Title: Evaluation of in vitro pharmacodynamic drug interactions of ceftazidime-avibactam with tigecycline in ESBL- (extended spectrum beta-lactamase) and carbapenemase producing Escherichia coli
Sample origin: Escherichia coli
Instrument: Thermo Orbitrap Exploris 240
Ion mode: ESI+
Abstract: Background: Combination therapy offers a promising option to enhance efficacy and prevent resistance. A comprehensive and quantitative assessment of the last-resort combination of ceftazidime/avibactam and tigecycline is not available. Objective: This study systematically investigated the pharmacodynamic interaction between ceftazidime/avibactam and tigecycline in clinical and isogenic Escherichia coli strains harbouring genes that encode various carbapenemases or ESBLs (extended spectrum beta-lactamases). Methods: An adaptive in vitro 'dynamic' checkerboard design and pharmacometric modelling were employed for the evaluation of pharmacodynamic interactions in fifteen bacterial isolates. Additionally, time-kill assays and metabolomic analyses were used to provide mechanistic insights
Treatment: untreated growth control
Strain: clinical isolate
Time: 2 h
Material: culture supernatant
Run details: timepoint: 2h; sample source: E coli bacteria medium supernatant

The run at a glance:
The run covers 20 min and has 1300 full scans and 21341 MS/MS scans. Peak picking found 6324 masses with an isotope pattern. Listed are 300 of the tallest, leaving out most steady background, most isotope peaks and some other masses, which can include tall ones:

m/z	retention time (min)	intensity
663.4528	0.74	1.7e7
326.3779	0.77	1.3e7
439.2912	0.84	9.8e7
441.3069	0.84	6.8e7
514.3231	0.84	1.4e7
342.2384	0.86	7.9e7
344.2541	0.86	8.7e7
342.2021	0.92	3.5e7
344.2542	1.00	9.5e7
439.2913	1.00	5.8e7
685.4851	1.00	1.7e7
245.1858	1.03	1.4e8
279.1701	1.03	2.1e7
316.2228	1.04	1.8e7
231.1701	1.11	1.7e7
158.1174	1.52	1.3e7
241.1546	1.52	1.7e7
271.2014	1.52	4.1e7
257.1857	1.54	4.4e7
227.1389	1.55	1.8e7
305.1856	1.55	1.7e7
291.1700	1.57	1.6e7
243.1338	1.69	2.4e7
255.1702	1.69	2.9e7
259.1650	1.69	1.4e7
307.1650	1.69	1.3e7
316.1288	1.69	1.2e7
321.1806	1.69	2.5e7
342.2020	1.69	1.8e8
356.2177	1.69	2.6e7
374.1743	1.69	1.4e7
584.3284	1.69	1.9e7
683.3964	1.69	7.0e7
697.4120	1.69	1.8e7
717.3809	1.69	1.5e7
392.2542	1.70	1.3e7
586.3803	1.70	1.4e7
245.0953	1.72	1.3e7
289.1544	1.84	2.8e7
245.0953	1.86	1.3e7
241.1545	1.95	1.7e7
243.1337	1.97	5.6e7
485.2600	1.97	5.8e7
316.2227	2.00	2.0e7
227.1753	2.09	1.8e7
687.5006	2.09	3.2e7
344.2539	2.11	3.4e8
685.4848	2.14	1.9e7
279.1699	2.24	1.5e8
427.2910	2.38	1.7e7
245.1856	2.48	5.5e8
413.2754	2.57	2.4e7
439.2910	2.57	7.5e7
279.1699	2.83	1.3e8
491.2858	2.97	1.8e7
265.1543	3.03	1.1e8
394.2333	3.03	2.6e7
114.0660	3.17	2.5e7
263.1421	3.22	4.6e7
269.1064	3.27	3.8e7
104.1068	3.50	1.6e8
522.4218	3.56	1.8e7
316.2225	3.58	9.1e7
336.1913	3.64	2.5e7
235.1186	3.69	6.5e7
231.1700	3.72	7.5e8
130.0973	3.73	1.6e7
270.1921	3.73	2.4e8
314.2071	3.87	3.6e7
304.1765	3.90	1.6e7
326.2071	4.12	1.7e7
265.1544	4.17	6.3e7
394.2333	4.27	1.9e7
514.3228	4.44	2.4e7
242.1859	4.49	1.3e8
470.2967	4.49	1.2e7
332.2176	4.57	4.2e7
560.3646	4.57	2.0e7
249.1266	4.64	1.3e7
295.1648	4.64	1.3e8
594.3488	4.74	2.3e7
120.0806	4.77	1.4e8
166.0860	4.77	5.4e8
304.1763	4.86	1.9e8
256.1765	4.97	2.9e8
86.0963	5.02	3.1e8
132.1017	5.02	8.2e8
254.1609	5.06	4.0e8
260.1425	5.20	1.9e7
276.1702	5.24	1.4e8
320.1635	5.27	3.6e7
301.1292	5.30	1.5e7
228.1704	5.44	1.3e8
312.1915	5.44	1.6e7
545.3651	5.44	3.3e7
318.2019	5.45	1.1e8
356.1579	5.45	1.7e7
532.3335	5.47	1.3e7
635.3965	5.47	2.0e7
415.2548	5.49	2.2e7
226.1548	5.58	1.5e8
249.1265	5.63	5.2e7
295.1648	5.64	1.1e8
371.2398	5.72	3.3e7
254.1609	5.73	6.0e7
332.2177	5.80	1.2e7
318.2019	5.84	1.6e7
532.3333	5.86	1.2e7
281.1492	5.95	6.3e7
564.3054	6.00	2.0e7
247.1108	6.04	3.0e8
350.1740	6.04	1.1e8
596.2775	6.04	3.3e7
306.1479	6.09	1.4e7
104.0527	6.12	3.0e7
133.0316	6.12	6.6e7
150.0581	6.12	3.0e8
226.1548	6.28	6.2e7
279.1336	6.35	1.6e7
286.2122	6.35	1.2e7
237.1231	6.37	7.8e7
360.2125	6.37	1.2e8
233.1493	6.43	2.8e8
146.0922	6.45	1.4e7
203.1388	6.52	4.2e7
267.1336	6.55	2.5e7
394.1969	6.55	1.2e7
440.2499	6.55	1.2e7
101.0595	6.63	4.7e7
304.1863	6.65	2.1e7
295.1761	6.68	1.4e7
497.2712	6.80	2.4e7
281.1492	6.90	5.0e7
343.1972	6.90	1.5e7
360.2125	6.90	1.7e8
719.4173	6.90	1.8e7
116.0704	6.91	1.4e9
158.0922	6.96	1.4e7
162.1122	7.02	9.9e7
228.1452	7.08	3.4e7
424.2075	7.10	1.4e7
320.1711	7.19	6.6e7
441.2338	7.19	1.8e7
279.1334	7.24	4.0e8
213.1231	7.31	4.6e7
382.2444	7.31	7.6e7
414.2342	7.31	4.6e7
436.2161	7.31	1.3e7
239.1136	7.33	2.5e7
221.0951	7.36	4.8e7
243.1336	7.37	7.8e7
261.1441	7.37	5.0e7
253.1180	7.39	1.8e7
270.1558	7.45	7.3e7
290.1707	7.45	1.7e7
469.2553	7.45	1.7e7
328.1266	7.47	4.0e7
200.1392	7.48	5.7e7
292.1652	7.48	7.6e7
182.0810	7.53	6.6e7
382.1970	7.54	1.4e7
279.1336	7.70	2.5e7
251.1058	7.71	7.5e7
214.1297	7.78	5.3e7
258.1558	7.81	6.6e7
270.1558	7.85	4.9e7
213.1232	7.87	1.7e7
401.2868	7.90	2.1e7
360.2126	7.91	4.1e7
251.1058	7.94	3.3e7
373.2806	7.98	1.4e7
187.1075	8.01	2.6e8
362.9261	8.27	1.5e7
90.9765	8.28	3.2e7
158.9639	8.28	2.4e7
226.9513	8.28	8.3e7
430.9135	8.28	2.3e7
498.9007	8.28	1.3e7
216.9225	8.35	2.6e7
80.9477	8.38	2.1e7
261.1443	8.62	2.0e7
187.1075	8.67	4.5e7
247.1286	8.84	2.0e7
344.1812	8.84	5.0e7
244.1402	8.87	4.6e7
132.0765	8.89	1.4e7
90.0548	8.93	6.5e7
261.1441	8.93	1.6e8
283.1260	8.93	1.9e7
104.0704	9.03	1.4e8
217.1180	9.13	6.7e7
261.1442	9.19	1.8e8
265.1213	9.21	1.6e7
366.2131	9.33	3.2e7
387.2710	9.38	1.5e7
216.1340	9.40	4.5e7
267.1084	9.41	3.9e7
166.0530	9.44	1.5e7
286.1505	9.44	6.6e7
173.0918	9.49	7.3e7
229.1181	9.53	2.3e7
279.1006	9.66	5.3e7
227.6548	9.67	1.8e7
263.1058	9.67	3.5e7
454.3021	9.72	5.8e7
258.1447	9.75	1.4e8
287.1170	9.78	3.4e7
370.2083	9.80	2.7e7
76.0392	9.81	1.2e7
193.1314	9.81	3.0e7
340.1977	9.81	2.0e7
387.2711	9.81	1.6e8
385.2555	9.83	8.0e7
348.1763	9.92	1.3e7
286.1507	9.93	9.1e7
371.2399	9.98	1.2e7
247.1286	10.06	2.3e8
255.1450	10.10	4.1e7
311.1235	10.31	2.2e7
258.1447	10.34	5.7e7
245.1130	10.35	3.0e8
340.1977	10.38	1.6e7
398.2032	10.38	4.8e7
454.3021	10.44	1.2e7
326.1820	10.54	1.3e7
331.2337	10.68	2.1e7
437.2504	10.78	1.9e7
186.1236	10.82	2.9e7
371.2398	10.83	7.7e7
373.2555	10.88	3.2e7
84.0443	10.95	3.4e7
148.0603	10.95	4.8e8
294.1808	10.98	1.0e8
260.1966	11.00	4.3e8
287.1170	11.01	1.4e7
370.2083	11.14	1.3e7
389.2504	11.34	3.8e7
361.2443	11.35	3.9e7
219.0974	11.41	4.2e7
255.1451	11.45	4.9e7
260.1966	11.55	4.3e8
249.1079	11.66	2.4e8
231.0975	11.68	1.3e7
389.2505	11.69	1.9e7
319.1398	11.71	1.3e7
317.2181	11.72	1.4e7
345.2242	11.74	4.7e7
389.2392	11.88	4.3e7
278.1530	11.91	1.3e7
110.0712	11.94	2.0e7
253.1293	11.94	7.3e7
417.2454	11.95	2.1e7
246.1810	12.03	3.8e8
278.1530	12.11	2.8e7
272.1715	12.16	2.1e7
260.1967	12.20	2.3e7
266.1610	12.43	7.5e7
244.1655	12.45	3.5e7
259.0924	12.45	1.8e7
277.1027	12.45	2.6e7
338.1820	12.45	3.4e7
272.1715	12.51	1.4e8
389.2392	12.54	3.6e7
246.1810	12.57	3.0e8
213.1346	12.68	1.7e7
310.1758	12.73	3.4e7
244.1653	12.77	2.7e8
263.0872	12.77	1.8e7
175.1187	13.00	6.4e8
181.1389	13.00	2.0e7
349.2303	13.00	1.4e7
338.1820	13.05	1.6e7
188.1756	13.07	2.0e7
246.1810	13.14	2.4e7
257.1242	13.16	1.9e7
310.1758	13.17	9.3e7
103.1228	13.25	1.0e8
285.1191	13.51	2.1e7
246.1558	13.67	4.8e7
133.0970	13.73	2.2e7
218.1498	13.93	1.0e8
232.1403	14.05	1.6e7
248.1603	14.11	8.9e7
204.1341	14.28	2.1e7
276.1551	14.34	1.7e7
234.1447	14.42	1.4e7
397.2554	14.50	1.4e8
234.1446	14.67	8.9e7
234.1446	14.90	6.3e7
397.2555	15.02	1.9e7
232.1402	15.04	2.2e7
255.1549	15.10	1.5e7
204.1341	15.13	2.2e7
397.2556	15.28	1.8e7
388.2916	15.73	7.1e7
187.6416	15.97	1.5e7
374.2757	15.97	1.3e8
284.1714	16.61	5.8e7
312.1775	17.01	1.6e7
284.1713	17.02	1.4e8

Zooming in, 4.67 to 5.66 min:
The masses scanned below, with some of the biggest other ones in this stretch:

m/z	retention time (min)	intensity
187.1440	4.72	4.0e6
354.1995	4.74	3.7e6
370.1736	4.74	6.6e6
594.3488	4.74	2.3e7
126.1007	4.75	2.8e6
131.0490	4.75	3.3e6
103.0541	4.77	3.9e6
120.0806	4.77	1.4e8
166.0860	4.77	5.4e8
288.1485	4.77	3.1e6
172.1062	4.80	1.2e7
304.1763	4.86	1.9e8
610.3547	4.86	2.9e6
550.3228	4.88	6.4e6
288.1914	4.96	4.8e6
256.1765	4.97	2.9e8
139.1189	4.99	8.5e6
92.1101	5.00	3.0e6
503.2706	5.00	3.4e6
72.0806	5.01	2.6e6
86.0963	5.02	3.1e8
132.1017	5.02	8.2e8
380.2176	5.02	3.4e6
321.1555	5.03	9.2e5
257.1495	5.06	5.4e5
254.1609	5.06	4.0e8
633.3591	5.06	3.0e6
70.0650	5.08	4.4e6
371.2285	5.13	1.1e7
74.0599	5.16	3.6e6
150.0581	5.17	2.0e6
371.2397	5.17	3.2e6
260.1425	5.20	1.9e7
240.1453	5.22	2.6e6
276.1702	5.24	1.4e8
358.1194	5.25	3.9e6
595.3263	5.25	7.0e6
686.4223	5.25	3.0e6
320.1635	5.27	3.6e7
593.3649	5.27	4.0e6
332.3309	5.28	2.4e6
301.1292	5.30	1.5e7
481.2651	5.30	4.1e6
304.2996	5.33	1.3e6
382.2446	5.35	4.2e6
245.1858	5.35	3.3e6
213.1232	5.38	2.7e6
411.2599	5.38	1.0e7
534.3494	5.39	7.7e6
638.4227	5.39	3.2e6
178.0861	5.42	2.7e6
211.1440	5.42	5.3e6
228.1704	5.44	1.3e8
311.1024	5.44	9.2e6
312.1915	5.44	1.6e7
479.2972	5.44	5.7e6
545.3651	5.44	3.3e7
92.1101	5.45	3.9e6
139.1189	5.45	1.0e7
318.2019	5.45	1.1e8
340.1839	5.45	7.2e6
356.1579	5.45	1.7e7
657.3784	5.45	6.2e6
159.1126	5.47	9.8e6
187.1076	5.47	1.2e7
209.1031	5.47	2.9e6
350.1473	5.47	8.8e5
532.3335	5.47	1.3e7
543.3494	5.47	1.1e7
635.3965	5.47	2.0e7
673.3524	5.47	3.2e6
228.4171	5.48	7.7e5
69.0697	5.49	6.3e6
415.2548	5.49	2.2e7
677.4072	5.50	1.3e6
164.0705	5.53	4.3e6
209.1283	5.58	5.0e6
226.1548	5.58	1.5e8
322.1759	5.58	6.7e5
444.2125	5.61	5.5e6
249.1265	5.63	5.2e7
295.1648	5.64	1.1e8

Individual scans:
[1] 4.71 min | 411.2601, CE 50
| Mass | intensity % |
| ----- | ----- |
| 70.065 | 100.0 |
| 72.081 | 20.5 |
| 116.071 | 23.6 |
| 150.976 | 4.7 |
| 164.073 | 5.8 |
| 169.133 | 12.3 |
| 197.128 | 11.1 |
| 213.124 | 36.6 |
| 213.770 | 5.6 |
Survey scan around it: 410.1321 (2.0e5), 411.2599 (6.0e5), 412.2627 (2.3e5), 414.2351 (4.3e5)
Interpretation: [M+H]+ of C20H34N4O5; a weak lead is CC(C)C(N)C(=O)NC(C(=O)N1CCCC1C(=O)N1CCCC1C(=O)O)C(C)C or something close to it. Class: Polypeptides.
Peak formulas, by exact mass:
- 70.065 C4H8N+
- 72.081 C4H10N+
- 116.071 C5H10NO2+
- 169.133 C9H17N2O+
- 197.128 C10H17N2O2+
- 213.124 C10H17N2O3+

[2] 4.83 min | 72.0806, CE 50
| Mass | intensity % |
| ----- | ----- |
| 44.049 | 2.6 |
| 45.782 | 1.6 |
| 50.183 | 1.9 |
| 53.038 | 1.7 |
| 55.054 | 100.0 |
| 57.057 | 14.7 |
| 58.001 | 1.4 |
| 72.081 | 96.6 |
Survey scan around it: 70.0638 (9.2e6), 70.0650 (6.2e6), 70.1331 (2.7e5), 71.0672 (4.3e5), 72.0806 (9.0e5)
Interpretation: The ion is C4H10N+. May be an in-source fragment.
Peak formulas, by exact mass:
- 55.054 C4H7+
- 72.081 C4H10N+ precursor

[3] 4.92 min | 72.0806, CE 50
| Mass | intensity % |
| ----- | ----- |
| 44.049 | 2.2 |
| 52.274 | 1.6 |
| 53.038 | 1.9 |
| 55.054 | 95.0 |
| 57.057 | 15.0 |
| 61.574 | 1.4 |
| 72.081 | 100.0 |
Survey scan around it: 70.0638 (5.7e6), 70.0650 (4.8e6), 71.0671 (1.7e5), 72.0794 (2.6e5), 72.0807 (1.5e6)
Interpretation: The ion is C4H10N+. May be an in-source fragment.
Peak formulas, by exact mass:
- 55.054 C4H7+
- 72.081 C4H10N+ precursor

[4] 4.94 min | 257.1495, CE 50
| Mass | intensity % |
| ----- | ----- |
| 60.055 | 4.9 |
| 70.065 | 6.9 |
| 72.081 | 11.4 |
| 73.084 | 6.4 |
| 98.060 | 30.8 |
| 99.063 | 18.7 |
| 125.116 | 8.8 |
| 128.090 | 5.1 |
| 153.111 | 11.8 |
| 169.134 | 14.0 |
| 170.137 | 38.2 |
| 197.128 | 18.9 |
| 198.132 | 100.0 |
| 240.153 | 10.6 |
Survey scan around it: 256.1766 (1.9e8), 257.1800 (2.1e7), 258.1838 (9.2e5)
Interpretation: The ion is C12H21N2O4+. This scan alone may not settle the call. The spectrum may be mixed.

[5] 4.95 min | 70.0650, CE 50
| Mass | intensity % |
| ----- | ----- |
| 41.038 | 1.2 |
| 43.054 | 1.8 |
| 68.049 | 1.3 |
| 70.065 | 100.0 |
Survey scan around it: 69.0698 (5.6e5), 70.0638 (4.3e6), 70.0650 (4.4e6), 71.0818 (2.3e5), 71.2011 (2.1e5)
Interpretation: The ion is C4H8N+.
Peak formulas, by exact mass:
- 41.038 C3H5+
- 43.054 C3H7+
- 70.065 C4H8N+ precursor

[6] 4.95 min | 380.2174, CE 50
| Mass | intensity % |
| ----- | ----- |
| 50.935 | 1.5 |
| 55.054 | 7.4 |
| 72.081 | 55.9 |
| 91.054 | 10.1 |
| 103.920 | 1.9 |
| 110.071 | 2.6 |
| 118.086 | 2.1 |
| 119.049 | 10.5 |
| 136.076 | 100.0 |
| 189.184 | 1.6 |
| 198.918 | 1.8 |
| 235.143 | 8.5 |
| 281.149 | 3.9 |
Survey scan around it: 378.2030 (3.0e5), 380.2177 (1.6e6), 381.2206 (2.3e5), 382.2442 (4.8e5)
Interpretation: C19H30N3O5+; most likely C19H29N3O5 as [M+H]+. No structure assigned.
Ranked candidates for C19H29N3O5 [M+H]+:
- Val-tyr-val, CC(C)C(N)C(=O)NC(Cc1ccc(O)cc1)C(=O)NC(C(=O)O)C(C)C (23%)
- Tyr-Val-Val, CC(C)C(NC(=O)C(NC(=O)C(N)Cc1ccc(O)cc1)C(C)C)C(=O)O (7%)
- something else (70%)
Peak formulas, by exact mass:
- 55.054 C4H7+
- 72.081 C4H10N+
- 91.054 C7H7+
- 119.049 C8H7O+
- 136.076 C8H10NO+
- 235.143 C13H19N2O2+

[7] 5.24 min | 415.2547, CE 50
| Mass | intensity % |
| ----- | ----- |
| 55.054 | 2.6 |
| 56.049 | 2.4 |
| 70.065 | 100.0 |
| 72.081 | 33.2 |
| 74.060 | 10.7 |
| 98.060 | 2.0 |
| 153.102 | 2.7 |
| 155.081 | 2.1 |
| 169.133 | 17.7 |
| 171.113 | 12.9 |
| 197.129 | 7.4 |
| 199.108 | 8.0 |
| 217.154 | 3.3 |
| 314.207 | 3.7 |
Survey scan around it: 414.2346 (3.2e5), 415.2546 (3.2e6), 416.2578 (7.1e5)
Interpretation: C19H35N4O6+; most likely C19H34N4O6 as [M+H]+. No structure assigned. Class: Polypeptides.
Ranked candidates for C19H34N4O6 [M+H]+:
- CC(C)C(NC(=O)C(NC(=O)C1CCCN1C(=O)C(N)C(C)O)C(C)C)C(=O)O (in silico) (21%)
- something else (79%)
Peak formulas, by exact mass:
- 70.065 C4H8N+
- 72.081 C4H10N+
- 74.060 C3H8NO+
- 169.133 C9H17N2O+
- 171.113 C8H15N2O2+
- 197.129 C10H17N2O2+
- 199.108 C9H15N2O3+

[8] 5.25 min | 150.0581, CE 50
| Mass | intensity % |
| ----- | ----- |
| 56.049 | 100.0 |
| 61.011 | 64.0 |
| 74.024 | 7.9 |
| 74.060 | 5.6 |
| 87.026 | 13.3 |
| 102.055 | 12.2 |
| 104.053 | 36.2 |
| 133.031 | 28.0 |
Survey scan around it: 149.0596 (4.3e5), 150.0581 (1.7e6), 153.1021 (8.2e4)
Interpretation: [M+H]+ of Methionine (C5H11NO2S); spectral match. CSCCC(N)C(=O)O. Compound class: Carboxylic acids and derivatives.
Peak formulas, by exact mass:
- 56.049 C3H6N+
- 61.011 C2H5S+
- 74.024 C2H4NO2+
- 74.060 C3H8NO+
- 87.026 C4H7S+
- 102.055 C4H8NO2+
- 104.053 C4H10NS+
- 133.031 C5H9O2S+

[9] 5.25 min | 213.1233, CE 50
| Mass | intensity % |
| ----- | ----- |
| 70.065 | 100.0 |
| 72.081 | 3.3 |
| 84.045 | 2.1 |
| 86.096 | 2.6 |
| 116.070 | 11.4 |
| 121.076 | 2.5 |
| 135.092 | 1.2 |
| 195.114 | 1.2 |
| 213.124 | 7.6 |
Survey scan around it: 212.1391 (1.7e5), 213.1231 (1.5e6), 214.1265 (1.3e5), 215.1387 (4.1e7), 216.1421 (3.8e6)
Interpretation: The ion is C10H17N2O3+. Class: Carboxylic acids and derivatives. May be an in-source fragment.
Peak formulas, by exact mass:
- 70.065 C4H8N+
- 116.070 C5H10NO2+
- 213.124 C10H17N2O3+ precursor

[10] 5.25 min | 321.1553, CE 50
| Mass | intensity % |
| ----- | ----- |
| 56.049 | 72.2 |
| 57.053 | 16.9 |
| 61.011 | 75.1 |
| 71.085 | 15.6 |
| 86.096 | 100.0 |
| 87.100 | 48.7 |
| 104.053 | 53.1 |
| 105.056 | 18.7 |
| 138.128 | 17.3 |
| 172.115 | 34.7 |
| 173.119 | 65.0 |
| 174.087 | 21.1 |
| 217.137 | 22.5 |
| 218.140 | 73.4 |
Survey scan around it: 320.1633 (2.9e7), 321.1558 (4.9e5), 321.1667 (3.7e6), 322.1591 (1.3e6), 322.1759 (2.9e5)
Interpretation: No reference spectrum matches. No confident formula. Fragments with one fitting formula: 174.087 C6H12N3O3+, 138.128 C9H16N+, 86.096 C5H12N+, 71.085 C5H11+, 56.049 C3H6N+. Commonly read as 86.096 (leucine or isoleucine immonium), though other structures fit. The spectrum may be mixed.

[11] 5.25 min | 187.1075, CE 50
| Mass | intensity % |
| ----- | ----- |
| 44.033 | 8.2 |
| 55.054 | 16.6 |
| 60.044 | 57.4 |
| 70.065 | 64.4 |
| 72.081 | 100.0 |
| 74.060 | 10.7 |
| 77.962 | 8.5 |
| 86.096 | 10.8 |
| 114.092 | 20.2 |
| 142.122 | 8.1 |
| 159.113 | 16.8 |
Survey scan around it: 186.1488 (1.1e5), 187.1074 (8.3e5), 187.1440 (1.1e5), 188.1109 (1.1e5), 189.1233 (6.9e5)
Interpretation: The ion is C8H15N2O3+. Class: Carboxylic acids and derivatives. May be an in-source fragment.
Peak formulas, by exact mass:
- 55.054 C4H7+
- 60.044 C2H6NO+
- 70.065 C4H8N+
- 72.081 C4H10N+
- 74.060 C3H8NO+
- 86.096 C5H12N+
- 114.092 C6H12NO+
- 159.113 C7H15N2O2+

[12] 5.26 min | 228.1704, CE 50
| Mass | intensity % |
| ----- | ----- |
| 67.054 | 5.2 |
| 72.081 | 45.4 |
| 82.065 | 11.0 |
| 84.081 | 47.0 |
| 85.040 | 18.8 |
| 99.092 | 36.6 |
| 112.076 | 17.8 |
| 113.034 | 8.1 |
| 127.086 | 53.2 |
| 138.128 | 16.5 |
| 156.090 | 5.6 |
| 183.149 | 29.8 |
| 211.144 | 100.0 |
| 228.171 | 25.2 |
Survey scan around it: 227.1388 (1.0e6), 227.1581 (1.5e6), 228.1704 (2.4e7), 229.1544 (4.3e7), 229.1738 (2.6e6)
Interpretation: The ion is C11H22N3O2+. Class: Carboxylic acids and derivatives.
Peak formulas, by exact mass:
- 67.054 C5H7+
- 72.081 C4H10N+
- 82.065 C5H8N+
- 84.081 C5H10N+
- 85.040 C3H5N2O+
- 99.092 C5H11N2+
- 112.076 C6H10NO+
- 113.034 C4H5N2O2+
- 127.086 C6H11N2O+
- 138.128 C9H16N+
- 183.149 C10H19N2O+
- 211.144 C11H19N2O2+
- 228.171 C11H22N3O2+ precursor

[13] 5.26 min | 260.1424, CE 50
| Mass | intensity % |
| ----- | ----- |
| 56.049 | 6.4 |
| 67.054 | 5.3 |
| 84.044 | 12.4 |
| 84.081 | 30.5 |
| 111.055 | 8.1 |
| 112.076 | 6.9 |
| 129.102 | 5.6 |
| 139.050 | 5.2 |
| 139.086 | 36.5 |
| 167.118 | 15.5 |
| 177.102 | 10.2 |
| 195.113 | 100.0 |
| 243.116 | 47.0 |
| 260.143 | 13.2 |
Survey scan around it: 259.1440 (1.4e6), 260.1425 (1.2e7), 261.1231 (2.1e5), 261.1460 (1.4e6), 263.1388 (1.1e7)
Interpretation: C11H22N3O2S+; most likely C11H21N3O2S as [M+H]+. No structure assigned.
Peak formulas, by exact mass:
- 56.049 C3H6N+
- 67.054 C5H7+
- 84.044 C4H6NO+
- 84.081 C5H10N+
- 111.055 C5H7N2O+
- 112.076 C6H10NO+
- 129.102 C6H13N2O+
- 139.050 C6H7N2O2+
- 139.086 C7H11N2O+
- 167.118 C9H15N2O+
- 177.102 C10H13N2O+
- 195.113 C10H15N2O2+
- 243.116 C11H19N2O2S+
- 260.143 C11H22N3O2S+ precursor

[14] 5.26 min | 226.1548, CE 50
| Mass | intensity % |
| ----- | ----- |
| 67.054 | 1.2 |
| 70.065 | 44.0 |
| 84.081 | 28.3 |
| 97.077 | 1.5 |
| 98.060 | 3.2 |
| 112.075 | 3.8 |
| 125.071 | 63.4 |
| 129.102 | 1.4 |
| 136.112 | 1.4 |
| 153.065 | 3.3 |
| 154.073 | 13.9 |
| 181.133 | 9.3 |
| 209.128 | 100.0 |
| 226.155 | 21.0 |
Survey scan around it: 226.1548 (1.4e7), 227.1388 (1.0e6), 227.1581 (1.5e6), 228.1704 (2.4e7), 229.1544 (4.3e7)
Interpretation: C11H20N3O2+; most likely C11H19N3O2 as [M+H]+. No structure assigned. Class: Carboxylic acids and derivatives.
Peak formulas, by exact mass:
- 70.065 C4H8N+
- 84.081 C5H10N+
- 125.071 C6H9N2O+
- 154.073 C7H10N2O2+•
- 181.133 C10H17N2O+
- 209.128 C11H17N2O2+
- 226.155 C11H20N3O2+ precursor

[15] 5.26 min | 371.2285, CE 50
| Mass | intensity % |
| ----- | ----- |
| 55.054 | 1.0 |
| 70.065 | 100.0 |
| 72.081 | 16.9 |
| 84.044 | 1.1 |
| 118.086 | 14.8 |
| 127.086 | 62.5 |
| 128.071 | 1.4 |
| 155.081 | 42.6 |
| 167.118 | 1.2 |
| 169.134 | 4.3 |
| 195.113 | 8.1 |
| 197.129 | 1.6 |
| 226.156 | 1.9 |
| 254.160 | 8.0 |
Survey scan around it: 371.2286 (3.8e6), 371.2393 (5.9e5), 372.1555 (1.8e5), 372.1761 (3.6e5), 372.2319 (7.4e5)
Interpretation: C17H31N4O5+; most likely C17H30N4O5 as [M+H]+. No structure assigned. Class: Polypeptides.
Ranked candidates for C17H30N4O5 [M+H]+:
- CC(C)C(NC(=O)C(NC(=O)C1CCCN1C(=O)CN)C(C)C)C(=O)O (in silico) (22%)
- something else (78%)
Peak formulas, by exact mass:
- 70.065 C4H8N+
- 72.081 C4H10N+
- 118.086 C5H12NO2+
- 127.086 C6H11N2O+
- 155.081 C7H11N2O2+
- 169.134 C9H17N2O+
- 195.113 C10H15N2O2+

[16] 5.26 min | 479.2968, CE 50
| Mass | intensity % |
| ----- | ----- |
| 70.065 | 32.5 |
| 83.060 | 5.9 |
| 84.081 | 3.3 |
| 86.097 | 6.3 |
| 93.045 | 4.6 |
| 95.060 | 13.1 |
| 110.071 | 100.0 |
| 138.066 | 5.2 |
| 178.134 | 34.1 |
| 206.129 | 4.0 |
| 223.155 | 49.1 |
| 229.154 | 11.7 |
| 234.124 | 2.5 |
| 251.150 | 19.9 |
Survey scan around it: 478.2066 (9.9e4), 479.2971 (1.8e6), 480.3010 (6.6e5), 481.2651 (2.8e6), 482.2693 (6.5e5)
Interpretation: The ion is C23H39N6O5+. Class: Polypeptides.
Peak formulas, by exact mass:
- 70.065 C4H8N+
- 83.060 C4H7N2+
- 86.097 C5H12N+
- 93.045 C5H5N2+
- 95.060 C5H7N2+
- 110.071 C5H8N3+
- 138.066 C6H8N3O+
- 178.134 C10H16N3+
- 223.155 C11H19N4O+
- 229.154 C11H21N2O3+
- 251.150 C12H19N4O2+

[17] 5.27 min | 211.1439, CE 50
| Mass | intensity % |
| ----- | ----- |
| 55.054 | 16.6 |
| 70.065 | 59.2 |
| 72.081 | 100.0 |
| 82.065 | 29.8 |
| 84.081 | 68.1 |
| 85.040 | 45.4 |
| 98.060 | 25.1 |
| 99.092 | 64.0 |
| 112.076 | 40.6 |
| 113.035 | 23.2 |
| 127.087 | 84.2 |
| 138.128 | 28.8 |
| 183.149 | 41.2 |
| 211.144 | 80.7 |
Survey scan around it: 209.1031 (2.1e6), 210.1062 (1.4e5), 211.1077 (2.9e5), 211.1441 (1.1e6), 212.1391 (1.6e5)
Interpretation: Comes out with scan 12, whose fragments include this mass, so it may be a piece broken off in the ion source. From this scan alone: C11H19N2O2+; most likely C11H18N2O2 as [M+H]+. No structure assigned. Class: Carboxylic acids and derivatives.
Peak formulas, by exact mass:
- 55.054 C4H7+
- 70.065 C4H8N+
- 72.081 C4H10N+
- 82.065 C5H8N+
- 84.081 C5H10N+
- 85.040 C3H5N2O+
- 98.060 C5H8NO+
- 99.092 C5H11N2+
- 112.076 C6H10NO+
- 113.035 C4H5N2O2+
- 127.087 C6H11N2O+
- 138.128 C9H16N+
- 183.149 C10H19N2O+
- 211.144 C11H19N2O2+ precursor

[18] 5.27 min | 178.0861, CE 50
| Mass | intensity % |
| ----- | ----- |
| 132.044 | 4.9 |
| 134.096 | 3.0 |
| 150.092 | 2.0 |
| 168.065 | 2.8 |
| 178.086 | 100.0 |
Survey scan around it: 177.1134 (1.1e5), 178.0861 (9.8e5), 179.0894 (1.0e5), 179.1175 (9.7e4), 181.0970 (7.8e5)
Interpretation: The ion is C10H12NO2+.
Peak formulas, by exact mass:
- 132.044 C8H6NO+
- 134.096 C9H12N+
- 150.092 C9H12NO+
- 178.086 C10H12NO2+ precursor

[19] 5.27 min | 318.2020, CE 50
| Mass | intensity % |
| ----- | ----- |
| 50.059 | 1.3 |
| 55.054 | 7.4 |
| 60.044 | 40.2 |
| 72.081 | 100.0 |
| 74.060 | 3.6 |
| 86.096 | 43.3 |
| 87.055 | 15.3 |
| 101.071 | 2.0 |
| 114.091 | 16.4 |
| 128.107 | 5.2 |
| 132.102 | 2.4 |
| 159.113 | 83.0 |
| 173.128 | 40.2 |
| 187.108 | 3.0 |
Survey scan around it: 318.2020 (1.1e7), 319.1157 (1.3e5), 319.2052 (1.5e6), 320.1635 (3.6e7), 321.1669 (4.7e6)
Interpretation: C14H28N3O5+; most likely C14H27N3O5 as [M+H]+. No structure assigned. Class: Carboxylic acids and derivatives.
Ranked candidates for C14H27N3O5 [M+H]+:
- Ser-Val-Leu, CC(C)CC(NC(=O)C(NC(=O)C(N)CO)C(C)C)C(=O)O (12%)
- Ser-Leu-Val, CC(C)CC(NC(=O)C(N)CO)C(=O)NC(C(=O)O)C(C)C (6%)
- Ser-Val-Ile, CCC(C)C(NC(=O)C(NC(=O)C(N)CO)C(C)C)C(=O)O (4%)
- something else (78%)
Peak formulas, by exact mass:
- 55.054 C4H7+
- 60.044 C2H6NO+
- 72.081 C4H10N+
- 86.096 C5H12N+
- 87.055 C3H7N2O+
- 114.091 C6H12NO+
- 128.107 C7H14NO+
- 159.113 C7H15N2O2+
- 173.128 C8H17N2O2+

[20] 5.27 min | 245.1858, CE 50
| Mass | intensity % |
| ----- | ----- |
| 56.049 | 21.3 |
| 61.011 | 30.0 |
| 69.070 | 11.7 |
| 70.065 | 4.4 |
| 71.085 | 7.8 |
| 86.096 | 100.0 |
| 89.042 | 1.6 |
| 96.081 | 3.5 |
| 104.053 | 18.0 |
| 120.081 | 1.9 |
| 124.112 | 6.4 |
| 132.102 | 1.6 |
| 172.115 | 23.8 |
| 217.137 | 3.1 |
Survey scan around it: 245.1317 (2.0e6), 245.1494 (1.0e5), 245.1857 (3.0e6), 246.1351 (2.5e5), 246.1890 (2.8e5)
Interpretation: C12H25N2O3+; most likely C12H24N2O3 as [M+H]+. No structure assigned. Class: Carboxylic acids and derivatives.
Peak formulas, by exact mass:
- 56.049 C3H6N+
- 69.070 C5H9+
- 70.065 C4H8N+
- 71.085 C5H11+
- 86.096 C5H12N+
- 124.112 C8H14N+

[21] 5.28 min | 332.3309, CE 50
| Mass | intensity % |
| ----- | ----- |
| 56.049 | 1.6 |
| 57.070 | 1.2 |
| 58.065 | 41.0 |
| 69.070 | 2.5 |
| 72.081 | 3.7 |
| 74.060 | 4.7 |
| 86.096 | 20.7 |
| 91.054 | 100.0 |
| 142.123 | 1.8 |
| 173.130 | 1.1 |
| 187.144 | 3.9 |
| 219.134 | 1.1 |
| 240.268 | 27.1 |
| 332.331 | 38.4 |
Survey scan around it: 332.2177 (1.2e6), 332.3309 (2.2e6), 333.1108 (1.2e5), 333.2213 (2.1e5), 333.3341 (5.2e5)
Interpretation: The ion is C23H42N+. Class: Benzene and substituted derivatives.
Peak formulas, by exact mass:
- 58.065 C3H8N+
- 86.096 C5H12N+
- 91.054 C7H7+
- 240.268 C16H34N+
- 332.331 C23H42N+ precursor

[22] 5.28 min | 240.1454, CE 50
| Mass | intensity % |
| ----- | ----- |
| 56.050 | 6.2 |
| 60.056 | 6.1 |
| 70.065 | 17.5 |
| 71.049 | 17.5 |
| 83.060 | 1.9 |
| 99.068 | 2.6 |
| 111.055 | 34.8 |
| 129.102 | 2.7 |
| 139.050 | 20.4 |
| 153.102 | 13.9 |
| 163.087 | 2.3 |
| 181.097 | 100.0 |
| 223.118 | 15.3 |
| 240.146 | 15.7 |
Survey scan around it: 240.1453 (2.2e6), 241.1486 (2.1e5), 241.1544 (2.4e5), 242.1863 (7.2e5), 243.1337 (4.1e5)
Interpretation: C10H18N5O2+; most likely C10H17N5O2 as [M+H]+. No structure assigned.
Peak formulas, by exact mass:
- 56.050 C3H6N+
- 70.065 C4H8N+
- 71.049 C4H7O+
- 111.055 C5H7N2O+
- 139.050 C6H7N2O2+
- 153.102 C8H13N2O+
- 181.097 C9H13N2O2+
- 223.118 C10H15N4O2+
- 240.146 C10H18N5O2+ precursor

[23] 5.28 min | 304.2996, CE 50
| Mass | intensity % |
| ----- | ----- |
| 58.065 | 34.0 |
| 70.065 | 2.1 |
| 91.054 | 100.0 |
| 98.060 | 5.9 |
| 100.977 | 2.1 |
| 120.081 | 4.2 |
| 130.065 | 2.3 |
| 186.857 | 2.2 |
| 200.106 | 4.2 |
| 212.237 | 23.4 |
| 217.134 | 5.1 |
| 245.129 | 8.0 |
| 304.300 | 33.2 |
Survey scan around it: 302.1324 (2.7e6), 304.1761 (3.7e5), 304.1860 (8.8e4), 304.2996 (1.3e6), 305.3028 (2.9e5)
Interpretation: The ion is C21H38N+. Class: Benzene and substituted derivatives.
Peak formulas, by exact mass:
- 58.065 C3H8N+
- 91.054 C7H7+
- 120.081 C8H10N+
- 212.237 C14H30N+
- 304.300 C21H38N+ precursor

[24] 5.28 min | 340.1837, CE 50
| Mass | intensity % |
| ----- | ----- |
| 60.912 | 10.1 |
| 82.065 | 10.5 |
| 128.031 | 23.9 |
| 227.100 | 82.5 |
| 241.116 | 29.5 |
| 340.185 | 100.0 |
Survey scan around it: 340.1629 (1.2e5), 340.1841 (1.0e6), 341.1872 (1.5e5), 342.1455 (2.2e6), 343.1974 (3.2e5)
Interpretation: Appears at about the same time as scan 19, and together they fit one molecule, C14H27N3O5, as [M+H]+ there and [M+Na]+ here. The ion is then C14H27N3NaO5+.
Peak formulas, by exact mass:
- 82.065 C5H8N+
- 128.031 C3H7NNaO3+
- 227.100 C8H16N2NaO4+
- 241.116 C9H18N2NaO4+
- 340.185 C14H27N3NaO5+ precursor

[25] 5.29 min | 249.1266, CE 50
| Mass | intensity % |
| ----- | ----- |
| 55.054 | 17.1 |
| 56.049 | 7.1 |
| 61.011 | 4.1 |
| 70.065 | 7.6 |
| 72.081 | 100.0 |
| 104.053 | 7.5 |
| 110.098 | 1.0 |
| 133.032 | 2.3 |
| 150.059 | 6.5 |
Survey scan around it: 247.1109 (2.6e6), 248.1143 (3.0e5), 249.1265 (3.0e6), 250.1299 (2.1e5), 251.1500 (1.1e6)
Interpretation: C10H20N2O3S, [M+H]+, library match (level 2). SMILES CSCCC(NC(=O)C(N)C(C)C)C(=O)O. Belongs to Organic acids and derivatives / Carboxylic acids and derivatives.
Peak formulas, by exact mass:
- 55.054 C4H7+
- 56.049 C3H6N+
- 70.065 C4H8N+
- 72.081 C4H10N+ valine immonium
- 104.053 C4H10NS+
- 133.032 C5H9O2S+
- 150.059 C5H12NO2S+

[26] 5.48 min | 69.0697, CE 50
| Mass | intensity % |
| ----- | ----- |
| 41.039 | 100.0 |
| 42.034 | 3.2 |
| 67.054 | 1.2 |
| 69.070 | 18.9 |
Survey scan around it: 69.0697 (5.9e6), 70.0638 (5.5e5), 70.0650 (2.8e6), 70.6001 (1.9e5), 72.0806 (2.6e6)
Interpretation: Best ion formula, uncertain: C5H9+.
Ranked candidates for C5H10O [M+H-H2O]+:
- 2-methyl-3-buten-2-ol, C=CC(C)(C)O (11%)
- PRENOL, CC(C)=CCO (4%)
- something else (85%)
Peak formulas, by exact mass:
- 41.039 C3H5+
- 69.070 C5H9+ precursor

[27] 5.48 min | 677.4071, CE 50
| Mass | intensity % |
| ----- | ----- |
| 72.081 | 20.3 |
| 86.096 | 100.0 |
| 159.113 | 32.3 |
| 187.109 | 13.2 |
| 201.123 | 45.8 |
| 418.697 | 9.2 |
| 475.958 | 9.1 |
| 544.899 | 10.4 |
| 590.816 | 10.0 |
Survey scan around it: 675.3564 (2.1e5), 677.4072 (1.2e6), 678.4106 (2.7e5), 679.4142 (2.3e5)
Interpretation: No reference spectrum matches. Candidate ion formulas, none certain: C30H57N6O11+, score 0.13. Fragments with one fitting formula: 159.113 C7H15N2O2+, 86.096 C5H12N+, 72.081 C4H10N+. Commonly read as 86.096 (leucine or isoleucine immonium), though other structures fit.

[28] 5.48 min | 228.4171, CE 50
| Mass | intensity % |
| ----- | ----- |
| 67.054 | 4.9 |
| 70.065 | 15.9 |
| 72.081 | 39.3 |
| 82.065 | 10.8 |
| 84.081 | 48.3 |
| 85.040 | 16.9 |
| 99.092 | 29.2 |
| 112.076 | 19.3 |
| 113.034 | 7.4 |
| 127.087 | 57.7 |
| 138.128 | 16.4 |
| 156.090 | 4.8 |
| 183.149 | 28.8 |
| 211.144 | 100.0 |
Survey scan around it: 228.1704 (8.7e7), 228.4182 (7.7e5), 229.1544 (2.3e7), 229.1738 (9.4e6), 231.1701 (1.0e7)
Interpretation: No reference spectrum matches. No confident formula. The spectrum may be mixed.

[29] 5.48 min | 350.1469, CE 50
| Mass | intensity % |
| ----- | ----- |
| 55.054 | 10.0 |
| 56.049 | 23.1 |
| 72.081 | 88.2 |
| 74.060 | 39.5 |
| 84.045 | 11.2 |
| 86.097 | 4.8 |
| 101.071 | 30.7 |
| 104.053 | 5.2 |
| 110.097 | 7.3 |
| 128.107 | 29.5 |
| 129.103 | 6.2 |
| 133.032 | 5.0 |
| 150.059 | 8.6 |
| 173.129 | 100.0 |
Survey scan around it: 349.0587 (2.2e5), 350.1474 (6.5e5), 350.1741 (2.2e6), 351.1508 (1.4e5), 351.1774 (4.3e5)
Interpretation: [M+K]+ of C15H25N3O4; a weak lead is Pro-Val-Pro, CC(C)C(NC(=O)C1CCCN1)C(=O)N1CCCC1C(=O)O or something close to it. Another ion of the same compound would help confirm this. The spectrum may be mixed.
Peak formulas, by exact mass:
- 55.054 C4H7+
- 56.049 C3H6N+
- 72.081 C4H10N+
- 74.060 C3H8NO+
- 84.045 C4H6NO+
- 86.097 C5H12N+
- 101.071 C4H9N2O+
- 110.097 C7H12N+
- 128.107 C7H14NO+
- 129.103 C6H13N2O+
- 173.129 C8H17N2O2+

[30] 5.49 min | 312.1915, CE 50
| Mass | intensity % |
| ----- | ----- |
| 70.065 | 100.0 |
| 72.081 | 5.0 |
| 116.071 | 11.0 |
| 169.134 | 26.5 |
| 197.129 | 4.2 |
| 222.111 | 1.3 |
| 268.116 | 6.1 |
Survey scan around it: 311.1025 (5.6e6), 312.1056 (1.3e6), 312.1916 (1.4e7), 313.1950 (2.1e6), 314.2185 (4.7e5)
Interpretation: Appears at about the same time as scan 29, and the two masses fit one molecule, C15H25N3O4, as [M+K]+ there and [M+H]+ here. [M+H]+ of C15H25N3O4; a weak lead is Pro-Val-Pro, CC(C)C(NC(=O)C1CCCN1)C(=O)N1CCCC1C(=O)O or something close to it. Class: Carboxylic acids and derivatives.
Peak formulas, by exact mass:
- 70.065 C4H8N+
- 72.081 C4H10N+
- 116.071 C5H10NO2+
- 169.134 C9H17N2O+
- 197.129 C10H17N2O2+

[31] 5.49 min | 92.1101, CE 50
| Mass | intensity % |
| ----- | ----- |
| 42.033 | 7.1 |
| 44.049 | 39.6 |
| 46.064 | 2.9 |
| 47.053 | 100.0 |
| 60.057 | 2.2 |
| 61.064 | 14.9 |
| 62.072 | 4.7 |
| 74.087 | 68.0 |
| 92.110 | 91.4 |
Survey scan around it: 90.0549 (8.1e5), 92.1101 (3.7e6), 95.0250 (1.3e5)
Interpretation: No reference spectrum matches. No confident formula. Neutral losses: C2H7N to 47.053.

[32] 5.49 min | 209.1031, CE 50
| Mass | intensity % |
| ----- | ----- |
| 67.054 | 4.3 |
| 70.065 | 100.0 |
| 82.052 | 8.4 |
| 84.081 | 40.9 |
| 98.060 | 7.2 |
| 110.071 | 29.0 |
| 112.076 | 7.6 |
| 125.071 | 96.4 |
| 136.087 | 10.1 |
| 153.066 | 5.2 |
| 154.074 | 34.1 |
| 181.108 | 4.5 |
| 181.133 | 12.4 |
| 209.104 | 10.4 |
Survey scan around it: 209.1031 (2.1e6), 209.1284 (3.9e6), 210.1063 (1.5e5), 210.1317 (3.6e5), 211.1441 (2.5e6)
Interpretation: Best ion formula, uncertain: C9H13N4O2+. The spectrum may be mixed.
Peak formulas, by exact mass:
- 67.054 C5H7+
- 70.065 C4H8N+
- 84.081 C5H10N+
- 98.060 C5H8NO+
- 110.071 C5H8N3+
- 125.071 C6H9N2O+
- 136.087 C7H10N3+
- 153.066 C7H9N2O2+
- 154.074 C7H10N2O2+•
- 181.108 C8H13N4O+
- 209.104 C9H13N4O2+ precursor

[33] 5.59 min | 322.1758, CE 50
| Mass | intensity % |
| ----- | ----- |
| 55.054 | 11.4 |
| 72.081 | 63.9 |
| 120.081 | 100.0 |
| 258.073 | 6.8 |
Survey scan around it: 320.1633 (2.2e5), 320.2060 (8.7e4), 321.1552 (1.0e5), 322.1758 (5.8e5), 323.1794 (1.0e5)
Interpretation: C16H24N3O4+; most likely C16H23N3O4 as [M+H]+. No structure assigned.
Ranked candidates for C16H23N3O4 [M+H]+:
- Val-Phe-Gly, CC(C)C(N)C(=O)NC(Cc1ccccc1)C(=O)NCC(=O)O (12%)
- something else (88%)
Peak formulas, by exact mass:
- 55.054 C4H7+
- 72.081 C4H10N+
- 120.081 C8H10N+

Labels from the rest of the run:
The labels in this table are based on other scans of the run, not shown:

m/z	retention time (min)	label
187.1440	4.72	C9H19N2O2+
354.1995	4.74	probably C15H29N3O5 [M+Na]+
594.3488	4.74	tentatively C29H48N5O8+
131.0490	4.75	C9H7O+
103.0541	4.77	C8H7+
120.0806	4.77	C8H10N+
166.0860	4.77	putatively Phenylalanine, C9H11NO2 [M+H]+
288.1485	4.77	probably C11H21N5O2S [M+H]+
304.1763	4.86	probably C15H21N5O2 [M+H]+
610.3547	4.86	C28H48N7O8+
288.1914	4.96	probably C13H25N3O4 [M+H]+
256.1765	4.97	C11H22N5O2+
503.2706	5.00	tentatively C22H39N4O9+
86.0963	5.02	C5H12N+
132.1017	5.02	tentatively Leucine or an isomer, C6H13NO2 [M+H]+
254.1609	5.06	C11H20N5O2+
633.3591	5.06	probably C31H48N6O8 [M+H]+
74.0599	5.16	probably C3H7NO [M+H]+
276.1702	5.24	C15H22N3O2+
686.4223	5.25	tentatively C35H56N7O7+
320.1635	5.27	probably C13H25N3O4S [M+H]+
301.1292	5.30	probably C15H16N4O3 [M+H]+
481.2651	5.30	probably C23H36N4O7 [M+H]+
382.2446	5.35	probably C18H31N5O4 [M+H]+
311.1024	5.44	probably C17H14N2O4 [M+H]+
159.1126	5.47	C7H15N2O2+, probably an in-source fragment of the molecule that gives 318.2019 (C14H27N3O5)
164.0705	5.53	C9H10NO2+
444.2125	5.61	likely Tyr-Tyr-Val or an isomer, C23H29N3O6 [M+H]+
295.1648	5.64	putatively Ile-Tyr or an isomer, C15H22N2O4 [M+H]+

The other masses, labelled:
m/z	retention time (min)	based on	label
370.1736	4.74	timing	probably [M+K]+ of the molecule that gives 354.1995 (C15H29N3O5)
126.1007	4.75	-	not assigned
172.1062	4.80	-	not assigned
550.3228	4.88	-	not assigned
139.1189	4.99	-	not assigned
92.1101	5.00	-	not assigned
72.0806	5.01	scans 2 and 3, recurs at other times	C4H10N+ (perhaps background, or a peak's tail)
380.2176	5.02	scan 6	probably C19H29N3O5 [M+H]+
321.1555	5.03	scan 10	not assigned
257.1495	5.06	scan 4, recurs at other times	probably C12H21N2O4+ (the spectrum may be mixed) (perhaps background, or a peak's tail)
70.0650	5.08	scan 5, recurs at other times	C4H8N+ (perhaps background, or a peak's tail)
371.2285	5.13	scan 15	probably C17H30N4O5 [M+H]+
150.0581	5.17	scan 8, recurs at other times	putatively Methionine, C5H11NO2S [M+H]+ (perhaps background, or a peak's tail)
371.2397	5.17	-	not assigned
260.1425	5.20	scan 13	probably C11H21N3O2S [M+H]+
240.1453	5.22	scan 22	probably C10H17N5O2 [M+H]+
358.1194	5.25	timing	probably [M+K]+ of the molecule that gives 320.1635 (C13H25N3O4S)
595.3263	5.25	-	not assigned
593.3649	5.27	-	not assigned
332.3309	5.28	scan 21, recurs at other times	C23H42N+ (perhaps background, or a peak's tail)
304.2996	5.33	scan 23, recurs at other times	C21H38N+ (perhaps background, or a peak's tail)
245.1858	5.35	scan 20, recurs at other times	probably C12H24N2O3 [M+H]+ (perhaps background, or a peak's tail)
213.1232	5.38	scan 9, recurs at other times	C10H17N2O3+ (perhaps background, or a peak's tail)
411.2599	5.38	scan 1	tentatively CC(C)C(N)C(=O)NC(C(=O)N1CCCC1C(=O)N1CCCC1C(=O)O)C(C)C or an isomer, C20H34N4O5 [M+H]+
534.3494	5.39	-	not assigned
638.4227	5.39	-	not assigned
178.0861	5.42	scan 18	C10H12NO2+
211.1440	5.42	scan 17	probably C11H18N2O2 [M+H]+
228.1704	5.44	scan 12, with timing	probably [M+NH4]+ of the molecule that gives 211.1440 (C11H18N2O2)
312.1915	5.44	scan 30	tentatively Pro-Val-Pro or an isomer, C15H25N3O4 [M+H]+
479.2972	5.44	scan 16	C23H39N6O5+
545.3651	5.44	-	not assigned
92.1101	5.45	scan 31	not assigned
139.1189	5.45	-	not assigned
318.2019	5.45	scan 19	probably C14H27N3O5 [M+H]+
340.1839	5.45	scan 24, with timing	probably [M+Na]+ of the molecule that gives 318.2019 (C14H27N3O5)
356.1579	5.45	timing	probably [M+K]+ of the molecule that gives 318.2019 (C14H27N3O5)
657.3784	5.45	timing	probably [2M+Na]+ of the molecule that gives 318.2019 (C14H27N3O5)
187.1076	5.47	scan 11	C8H15N2O3+
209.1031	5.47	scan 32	tentatively C9H13N4O2+ (the spectrum may be mixed)
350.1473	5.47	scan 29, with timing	probably [M+K]+ of the molecule that gives 312.1915 (tentatively Pro-Val-Pro or an isomer)
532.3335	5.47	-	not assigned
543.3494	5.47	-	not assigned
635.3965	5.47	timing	probably [2M+H]+ of the molecule that gives 318.2019 (C14H27N3O5)
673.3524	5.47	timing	probably [2M+K]+ of the molecule that gives 318.2019 (C14H27N3O5)
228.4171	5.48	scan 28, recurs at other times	not assigned (perhaps background, or a peak's tail)
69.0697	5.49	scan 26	tentatively C5H9+
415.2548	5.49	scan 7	probably C19H34N4O6 [M+H]+
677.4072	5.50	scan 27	not assigned
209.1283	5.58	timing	probably [M+H-NH3]+ of the molecule that gives 226.1548 (C11H19N3O2)
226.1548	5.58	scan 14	probably C11H19N3O2 [M+H]+
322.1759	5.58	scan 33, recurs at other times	probably C16H23N3O4 [M+H]+ (perhaps background, or a peak's tail)
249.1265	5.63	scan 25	putatively CSCCC(NC(=O)C(N)C(C)C)C(=O)O, C10H20N2O3S [M+H]+

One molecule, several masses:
- At 4.74 min, 2 masses probably come from one molecule, C15H29N3O5: 354.1995 [M+Na]+ and 370.1736 [M+K]+.
- At 5.27 min, 2 masses probably come from one molecule, C13H25N3O4S: 320.1635 [M+H]+ and 358.1194 [M+K]+.
- At 5.42 min, 2 masses probably come from one molecule, C11H18N2O2: 211.1440 [M+H]+ and 228.1704 [M+NH4]+.
- At 5.44 min, 2 masses probably come from one molecule, tentatively Pro-Val-Pro or an isomer (C15H25N3O4): 312.1915 [M+H]+ and 350.1473 [M+K]+.
- At 5.45 min, 7 masses probably come from one molecule, C14H27N3O5: 318.2019 [M+H]+, 340.1839 [M+Na]+, 356.1579 [M+K]+, 635.3965 [2M+H]+, 657.3784 [2M+Na]+, 673.3524 [2M+K]+ and 159.1126 fragment.
- At 5.58 min, 2 masses probably come from one molecule, C11H19N3O2: 226.1548 [M+H]+ and 209.1283 [M+H-NH3]+.